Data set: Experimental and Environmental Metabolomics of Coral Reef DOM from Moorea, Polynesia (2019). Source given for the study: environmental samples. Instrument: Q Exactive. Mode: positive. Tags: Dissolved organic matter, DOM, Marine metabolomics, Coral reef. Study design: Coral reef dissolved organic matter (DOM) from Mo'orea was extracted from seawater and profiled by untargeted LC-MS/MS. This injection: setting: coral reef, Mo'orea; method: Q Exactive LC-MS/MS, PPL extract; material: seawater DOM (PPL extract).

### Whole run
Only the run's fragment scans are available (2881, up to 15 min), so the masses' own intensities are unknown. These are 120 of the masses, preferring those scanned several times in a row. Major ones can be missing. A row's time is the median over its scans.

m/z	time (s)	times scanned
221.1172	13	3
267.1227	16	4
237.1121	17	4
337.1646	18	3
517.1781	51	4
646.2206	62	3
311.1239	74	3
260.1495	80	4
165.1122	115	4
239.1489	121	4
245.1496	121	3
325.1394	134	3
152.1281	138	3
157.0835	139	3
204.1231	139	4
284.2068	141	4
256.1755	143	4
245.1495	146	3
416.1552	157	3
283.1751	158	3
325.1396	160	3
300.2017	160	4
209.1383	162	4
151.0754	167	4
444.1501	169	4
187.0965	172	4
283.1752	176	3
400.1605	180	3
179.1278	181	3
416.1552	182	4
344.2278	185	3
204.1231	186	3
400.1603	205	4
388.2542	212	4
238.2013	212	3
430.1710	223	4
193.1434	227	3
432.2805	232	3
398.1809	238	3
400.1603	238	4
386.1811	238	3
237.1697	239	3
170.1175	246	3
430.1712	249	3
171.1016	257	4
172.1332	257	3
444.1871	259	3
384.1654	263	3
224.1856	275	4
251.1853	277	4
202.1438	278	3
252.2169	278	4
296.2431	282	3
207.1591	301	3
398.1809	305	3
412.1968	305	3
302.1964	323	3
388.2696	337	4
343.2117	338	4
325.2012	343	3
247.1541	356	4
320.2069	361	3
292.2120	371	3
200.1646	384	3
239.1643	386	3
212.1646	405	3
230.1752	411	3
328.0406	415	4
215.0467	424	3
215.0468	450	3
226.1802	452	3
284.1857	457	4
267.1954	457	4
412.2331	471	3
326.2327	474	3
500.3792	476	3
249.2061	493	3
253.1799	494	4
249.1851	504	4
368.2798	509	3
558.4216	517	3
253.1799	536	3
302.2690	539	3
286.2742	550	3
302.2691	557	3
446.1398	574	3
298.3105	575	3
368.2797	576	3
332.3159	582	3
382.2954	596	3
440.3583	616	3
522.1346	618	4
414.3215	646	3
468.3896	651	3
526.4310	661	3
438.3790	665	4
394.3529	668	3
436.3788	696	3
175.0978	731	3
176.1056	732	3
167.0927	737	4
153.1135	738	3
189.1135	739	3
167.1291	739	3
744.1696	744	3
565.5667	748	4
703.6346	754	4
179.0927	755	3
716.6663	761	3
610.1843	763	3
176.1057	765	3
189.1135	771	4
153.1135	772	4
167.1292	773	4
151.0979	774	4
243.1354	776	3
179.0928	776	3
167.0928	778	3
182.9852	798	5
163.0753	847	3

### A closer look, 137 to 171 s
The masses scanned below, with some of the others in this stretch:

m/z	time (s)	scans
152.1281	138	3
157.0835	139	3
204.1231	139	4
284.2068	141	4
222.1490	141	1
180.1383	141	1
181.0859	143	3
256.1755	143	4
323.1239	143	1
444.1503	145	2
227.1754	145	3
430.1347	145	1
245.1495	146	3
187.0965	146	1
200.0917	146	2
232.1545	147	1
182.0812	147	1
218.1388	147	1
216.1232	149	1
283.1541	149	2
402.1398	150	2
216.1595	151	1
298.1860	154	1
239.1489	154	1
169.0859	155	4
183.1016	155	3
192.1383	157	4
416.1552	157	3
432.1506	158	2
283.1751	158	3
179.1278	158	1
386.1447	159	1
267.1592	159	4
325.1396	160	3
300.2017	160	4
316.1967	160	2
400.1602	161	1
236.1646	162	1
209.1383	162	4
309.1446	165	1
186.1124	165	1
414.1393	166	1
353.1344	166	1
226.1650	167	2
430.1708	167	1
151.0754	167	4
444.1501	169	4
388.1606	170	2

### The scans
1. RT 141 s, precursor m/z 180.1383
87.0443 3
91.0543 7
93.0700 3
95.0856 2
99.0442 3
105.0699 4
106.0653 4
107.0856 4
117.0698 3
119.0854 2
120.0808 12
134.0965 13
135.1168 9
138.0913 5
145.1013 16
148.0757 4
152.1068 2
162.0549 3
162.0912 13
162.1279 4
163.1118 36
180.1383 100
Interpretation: Ion formula C11H18NO+; adduct and structure open. (p = 0.99)

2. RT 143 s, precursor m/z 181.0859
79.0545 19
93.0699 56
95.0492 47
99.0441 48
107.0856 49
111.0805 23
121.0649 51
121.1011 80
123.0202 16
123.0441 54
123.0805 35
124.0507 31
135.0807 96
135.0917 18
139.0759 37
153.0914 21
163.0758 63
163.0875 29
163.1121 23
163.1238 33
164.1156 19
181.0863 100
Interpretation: Fragment formulas: 163.0758 C10H11O2+, 135.0807 C9H11O+, 123.0441 C7H7O2+, 121.0649 C8H9O+, 107.0856 C8H11+, 93.0699 C7H9+. Ion formula C10H13O3+; adduct and structure open. (p = 1.00)

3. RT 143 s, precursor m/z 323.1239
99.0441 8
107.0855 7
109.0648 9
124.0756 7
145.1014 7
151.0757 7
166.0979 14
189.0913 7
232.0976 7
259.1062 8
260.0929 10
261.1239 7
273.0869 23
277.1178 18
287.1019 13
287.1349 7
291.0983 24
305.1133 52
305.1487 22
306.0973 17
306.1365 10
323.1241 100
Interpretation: Fragment formulas: 305.1133 C15H17N2O5+, 291.0983 C14H15N2O5+, 277.1178 C14H17N2O4+, 273.0869 C14H13N2O4+. Ion formula C15H19N2O6+; adduct and structure open. (p = 0.99)

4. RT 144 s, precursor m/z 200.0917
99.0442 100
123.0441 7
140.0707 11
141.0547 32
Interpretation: Assigned product ions: 141.0547 C7H9O3+, 140.0707 C7H10NO2+, 123.0441 C7H7O2+, 99.0442 C5H7O2+. Ion formula C9H14NO4+; adduct and structure open. (p = 1.00)

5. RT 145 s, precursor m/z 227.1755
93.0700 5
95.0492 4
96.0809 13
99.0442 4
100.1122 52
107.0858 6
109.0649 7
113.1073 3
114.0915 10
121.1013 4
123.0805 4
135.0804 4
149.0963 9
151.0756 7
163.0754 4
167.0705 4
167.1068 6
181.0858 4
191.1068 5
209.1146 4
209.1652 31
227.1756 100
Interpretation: Ion formula C12H23N2O2+; adduct and structure open. (p = 0.99)

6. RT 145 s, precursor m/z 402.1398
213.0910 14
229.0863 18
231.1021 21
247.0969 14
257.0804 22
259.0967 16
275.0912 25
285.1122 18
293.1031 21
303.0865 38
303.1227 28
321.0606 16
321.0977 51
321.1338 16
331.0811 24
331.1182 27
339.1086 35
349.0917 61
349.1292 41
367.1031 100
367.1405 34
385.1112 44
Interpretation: Likely formula C17H20O10 ([M+NH4]+, ion C17H24NO10+). (p = 0.98)

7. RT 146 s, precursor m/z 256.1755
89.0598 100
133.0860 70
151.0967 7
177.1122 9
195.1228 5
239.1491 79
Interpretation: [M+NH4]+ of C10H22O6: pentaethylene glycol, OCCOCCOCCOCCOCCO. (p = 0.91). Likely class: Organooxygen compounds.
Chance of each structure for C10H22O6 [M+NH4]+: pentaethylene glycol, OCCOCCOCCOCCOCCO, p=91%; other, p=9%

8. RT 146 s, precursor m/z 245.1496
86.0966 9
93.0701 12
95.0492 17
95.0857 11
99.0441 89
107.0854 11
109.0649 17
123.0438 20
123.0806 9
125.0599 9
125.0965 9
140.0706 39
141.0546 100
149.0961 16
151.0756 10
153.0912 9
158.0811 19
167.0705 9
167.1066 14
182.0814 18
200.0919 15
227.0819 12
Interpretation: Ion formula C11H21N2O4+; adduct and structure open. (p = 0.98)

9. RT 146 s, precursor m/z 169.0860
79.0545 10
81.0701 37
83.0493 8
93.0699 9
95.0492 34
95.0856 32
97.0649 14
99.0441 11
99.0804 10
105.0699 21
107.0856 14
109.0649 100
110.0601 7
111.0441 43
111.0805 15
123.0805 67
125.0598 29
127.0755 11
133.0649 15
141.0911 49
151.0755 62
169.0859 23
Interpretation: Fragment formulas: 151.0755 C9H11O2+, 109.0649 C7H9O+. Ion formula C9H13O3+; adduct and structure open. (p = 1.00)

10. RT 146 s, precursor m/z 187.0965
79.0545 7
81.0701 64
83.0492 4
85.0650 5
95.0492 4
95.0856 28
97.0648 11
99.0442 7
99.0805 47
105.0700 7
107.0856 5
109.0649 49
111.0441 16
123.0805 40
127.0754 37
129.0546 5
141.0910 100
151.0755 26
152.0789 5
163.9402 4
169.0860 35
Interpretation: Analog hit: Hydroxyphenyllactic acid | O=C(O)C(O)Cc1ccc(O)cc1 | [M+H]+ | delta +4.0313 | +H4. 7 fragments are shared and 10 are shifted. That gives C9H14O4 ([M+H]+). The formula is firmer than the structure.

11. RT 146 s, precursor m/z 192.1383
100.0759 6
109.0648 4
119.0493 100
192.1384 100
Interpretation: Ion formula C12H18NO+; adduct and structure open. (p = 1.00) Likely class: Benzene and substituted derivatives.

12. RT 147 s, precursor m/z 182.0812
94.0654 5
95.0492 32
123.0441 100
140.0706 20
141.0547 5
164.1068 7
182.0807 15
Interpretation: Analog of Vanillin (COc1cc(C=O)ccc1O); mass difference +29.0265, +CH3N. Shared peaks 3, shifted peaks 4. Formula C9H11NO3, [M+H]+. The scaffold is a hypothesis.

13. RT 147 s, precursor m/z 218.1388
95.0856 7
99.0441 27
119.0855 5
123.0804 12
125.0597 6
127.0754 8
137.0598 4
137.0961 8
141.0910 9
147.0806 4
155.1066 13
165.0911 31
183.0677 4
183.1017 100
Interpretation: Fragment formulas: 183.1017 C10H15O3+, 165.0911 C10H13O2+, 155.1066 C9H15O2+, 141.0910 C8H13O2+, 137.0961 C9H13O+, 99.0441 C5H7O2+. Likely formula C10H16O4 ([M+NH4]+, ion C10H20NO4+). (p = 0.97).
Chance of each structure for C10H16O4 [M+NH4]+: 6,9-dioxo-decanoic acid, CC(=O)CCC(=O)CCCCC(=O)O, p=12%; other, p=88%

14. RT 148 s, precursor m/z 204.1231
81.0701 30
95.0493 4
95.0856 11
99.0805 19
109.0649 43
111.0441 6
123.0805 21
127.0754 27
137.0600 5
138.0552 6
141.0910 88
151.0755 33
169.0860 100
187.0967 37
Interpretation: Level 3: related to the [M+NH4]+ ion of gamma-Octanolactone, CCCCC1CCC(=O)O1, with +CO2 (+43.9898 Da). (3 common, 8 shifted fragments) So [M+NH4]+ of C9H14O4. The link is tentative.

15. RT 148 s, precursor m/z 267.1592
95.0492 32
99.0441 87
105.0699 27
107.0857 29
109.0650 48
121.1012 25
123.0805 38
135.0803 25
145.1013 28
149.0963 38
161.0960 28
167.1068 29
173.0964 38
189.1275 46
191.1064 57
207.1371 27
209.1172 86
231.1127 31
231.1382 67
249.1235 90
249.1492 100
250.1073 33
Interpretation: Assigned product ions: 249.1492 C15H21O3+, 209.1172 C12H17O3+, 99.0441 C5H7O2+. Ion formula C15H23O4+; adduct and structure open. (p = 1.00).
Chance of each structure: CC1=COC2OC3(C)CCC4C(C)CCC1C24OO3 as [M+H]+, p=15%; Dihydroartemisinin, CC1CCC2C(C)C(O)OC3OC4(C)CCC1C32OO4 as [M+H-H2O]+, p=12%; other, p=73%

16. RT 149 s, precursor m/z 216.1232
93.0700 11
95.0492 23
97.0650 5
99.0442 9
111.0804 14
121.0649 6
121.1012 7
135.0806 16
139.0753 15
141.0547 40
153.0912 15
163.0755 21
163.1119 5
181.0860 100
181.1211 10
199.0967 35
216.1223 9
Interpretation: Likely formula C10H14O4 ([M+NH4]+, ion C10H18NO4+). (p = 0.99)

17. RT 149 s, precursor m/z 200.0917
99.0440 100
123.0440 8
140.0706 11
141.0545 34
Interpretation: Ion formula C9H14NO4+; adduct and structure open. (p = 1.00)

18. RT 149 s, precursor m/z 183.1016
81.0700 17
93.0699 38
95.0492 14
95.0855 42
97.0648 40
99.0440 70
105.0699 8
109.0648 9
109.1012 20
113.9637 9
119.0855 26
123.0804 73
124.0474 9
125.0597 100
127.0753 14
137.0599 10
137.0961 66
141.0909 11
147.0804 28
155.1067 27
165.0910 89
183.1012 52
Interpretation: Ion formula C10H15O3+; adduct and structure open. (p = 1.00)

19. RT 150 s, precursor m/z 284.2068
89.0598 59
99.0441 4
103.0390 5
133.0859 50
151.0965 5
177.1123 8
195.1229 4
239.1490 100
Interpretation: Fragments: 239.1490 C10H23O6+, 89.0598 C4H9O2+. Likely formula C12H26O6 ([M+NH4]+, ion C12H30NO6+). (p = 0.91). Likely class: Organooxygen compounds.
Chance of each structure for C12H26O6 [M+NH4]+: 3,6,9,12,15-Pentaoxaheptadecan-1-ol, CCOCCOCCOCCOCCOCCO, p=41%; other, p=59%

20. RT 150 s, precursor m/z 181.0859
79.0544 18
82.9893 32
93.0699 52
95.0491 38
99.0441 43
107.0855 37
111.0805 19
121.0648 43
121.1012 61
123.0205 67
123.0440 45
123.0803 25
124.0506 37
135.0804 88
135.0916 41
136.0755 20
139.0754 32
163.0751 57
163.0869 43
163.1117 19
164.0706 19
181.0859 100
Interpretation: Assigned ions: 163.0751 C10H11O2+, 135.0804 C9H11O+. Ion formula C10H13O3+; adduct and structure open. (p = 1.00)

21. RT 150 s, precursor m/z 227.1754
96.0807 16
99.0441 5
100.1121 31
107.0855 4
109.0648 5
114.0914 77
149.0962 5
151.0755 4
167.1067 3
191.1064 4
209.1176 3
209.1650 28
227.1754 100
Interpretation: Ion formula C12H23N2O2+; adduct and structure open. (p = 0.99)

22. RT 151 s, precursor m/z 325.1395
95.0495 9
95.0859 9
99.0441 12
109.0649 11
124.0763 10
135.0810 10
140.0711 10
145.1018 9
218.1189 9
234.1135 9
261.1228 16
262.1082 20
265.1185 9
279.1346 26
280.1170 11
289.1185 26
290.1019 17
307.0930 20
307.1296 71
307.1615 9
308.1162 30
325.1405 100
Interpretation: Ion formula C15H21N2O6+; adduct and structure open. (p = 0.99)

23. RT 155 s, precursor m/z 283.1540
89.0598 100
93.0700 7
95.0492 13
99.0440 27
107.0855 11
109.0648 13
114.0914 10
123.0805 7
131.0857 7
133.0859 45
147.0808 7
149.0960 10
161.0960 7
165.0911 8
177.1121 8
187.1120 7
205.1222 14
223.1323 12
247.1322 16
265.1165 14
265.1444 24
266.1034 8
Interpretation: Precursor loses H2O to 265.1444, 2 H2O to 247.1322, C2H4O2 to 223.1323. Likely formula C15H22O5 ([M+H]+, ion C15H23O5+). A better scan would help confirm this. (p = 0.72).
Chance of each structure for C15H22O5 [M+H]+: artemisinin, CC1CCC2C(C)C(=O)OC3OC4(C)CCC1C32OO4, p=27%; CCC1C(=O)OC2OC3(C)CCC4CCCC1C42OO3, p=7%; CC1COC2OC3(C)CCC4C(C)C(=O)CC1C24OO3, p=6%; CC1CCC2CC(=O)OC3(C)OC4(C)CCC1C23OO4, p=5%; CC12CC3OC4CCC(=O)OC4CC3OC1CCCO2, p=4%; other, p=51%

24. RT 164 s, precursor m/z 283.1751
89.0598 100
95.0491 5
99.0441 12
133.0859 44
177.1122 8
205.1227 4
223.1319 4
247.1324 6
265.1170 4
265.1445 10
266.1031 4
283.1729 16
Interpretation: Assigned product ions: 177.1122 C8H17O4+, 133.0859 C6H13O3+, 89.0598 C4H9O2+. Formula C12H26O7, ion [M+H]+. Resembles Hexaethylene glycol (OCCOCCOCCOCCOCCOCCO) but not peak for peak; possibly an isomer. Compound class: Organooxygen compounds.

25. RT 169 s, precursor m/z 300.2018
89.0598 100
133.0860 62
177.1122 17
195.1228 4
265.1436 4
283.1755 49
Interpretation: Comes out with scan 24, and together they fit one molecule, C12H26O7, as [M+H]+ there and [M+NH4]+ here. [M+NH4]+ of C12H26O7: Hexaethylene glycol, OCCOCCOCCOCCOCCOCCO. (p = 0.95). Likely class: Organooxygen compounds.
Chance of each structure for C12H26O7 [M+NH4]+: Hexaethylene glycol, OCCOCCOCCOCCOCCOCCO, p=95%; other, p=5%

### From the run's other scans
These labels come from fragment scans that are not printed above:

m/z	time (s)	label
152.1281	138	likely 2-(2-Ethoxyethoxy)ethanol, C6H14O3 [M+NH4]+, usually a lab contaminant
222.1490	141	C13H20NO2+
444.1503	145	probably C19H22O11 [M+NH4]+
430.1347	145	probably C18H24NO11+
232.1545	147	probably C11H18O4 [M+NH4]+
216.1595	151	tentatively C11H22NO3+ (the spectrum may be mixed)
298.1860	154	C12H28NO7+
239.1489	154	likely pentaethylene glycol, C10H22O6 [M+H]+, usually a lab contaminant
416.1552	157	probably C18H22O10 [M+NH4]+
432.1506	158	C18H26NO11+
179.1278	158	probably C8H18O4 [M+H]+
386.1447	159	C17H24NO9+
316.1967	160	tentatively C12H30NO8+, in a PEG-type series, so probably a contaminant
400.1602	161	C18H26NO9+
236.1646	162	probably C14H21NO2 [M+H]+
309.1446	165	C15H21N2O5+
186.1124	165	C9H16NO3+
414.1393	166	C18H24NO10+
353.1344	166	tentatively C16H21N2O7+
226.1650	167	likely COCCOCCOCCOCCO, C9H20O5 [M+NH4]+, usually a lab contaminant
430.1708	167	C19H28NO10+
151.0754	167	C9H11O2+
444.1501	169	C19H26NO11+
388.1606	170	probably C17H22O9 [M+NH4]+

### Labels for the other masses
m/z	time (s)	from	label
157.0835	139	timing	probably [M+Na]+ of the molecule that gives 152.1281 (likely 2-(2-Ethoxyethoxy)ethanol), usually a lab contaminant
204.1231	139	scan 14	probably C9H14O4 [M+NH4]+
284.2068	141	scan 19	probably C12H26O6 [M+NH4]+
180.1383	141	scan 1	C11H18NO+
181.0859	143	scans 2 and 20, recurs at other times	C10H13O3+ (perhaps background, or a peak's tail)
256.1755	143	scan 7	pentaethylene glycol, C10H22O6 [M+NH4]+, usually a lab contaminant
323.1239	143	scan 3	C15H19N2O6+
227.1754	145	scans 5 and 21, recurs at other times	C12H23N2O2+ (perhaps background, or a peak's tail)
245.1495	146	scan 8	C11H21N2O4+
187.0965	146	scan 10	probably C9H14O4 [M+H]+
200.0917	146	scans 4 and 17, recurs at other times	C9H14NO4+ (perhaps background, or a peak's tail)
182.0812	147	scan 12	probably C9H11NO3 [M+H]+
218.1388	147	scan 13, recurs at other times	probably C10H16O4 [M+NH4]+ (perhaps background, or a peak's tail)
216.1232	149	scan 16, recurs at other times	probably C10H14O4 [M+NH4]+ (perhaps background, or a peak's tail)
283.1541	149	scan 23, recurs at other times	probably C15H22O5 [M+H]+ (perhaps background, or a peak's tail)
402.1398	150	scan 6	probably C17H20O10 [M+NH4]+
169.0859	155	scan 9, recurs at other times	C9H13O3+ (perhaps background, or a peak's tail)
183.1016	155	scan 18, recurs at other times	C10H15O3+ (perhaps background, or a peak's tail)
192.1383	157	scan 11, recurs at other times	C12H18NO+ (perhaps background, or a peak's tail)
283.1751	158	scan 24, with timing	probably [M+H]+ of the molecule that gives 300.2017 (Hexaethylene glycol), usually a lab contaminant
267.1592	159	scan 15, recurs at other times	C15H23O4+ (perhaps background, or a peak's tail)
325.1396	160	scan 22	C15H21N2O6+
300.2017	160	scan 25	Hexaethylene glycol, C12H26O7 [M+NH4]+, usually a lab contaminant
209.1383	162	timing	probably [M+H]+ of the molecule that gives 226.1650 (likely COCCOCCOCCOCCO), usually a lab contaminant

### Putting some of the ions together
- At 138 s, 2 masses probably come from one molecule, likely 2-(2-Ethoxyethoxy)ethanol (C6H14O3), usually a lab contaminant: 152.1281 [M+NH4]+ and 157.0835 [M+Na]+.
- At 160 s, 2 masses probably come from one molecule, Hexaethylene glycol (C12H26O7), usually a lab contaminant: 300.2017 [M+NH4]+ and 283.1751 [M+H]+.
- At 167 s, 2 masses probably come from one molecule, likely COCCOCCOCCOCCO (C9H20O5), usually a lab contaminant: 226.1650 [M+NH4]+ and 209.1383 [M+H]+.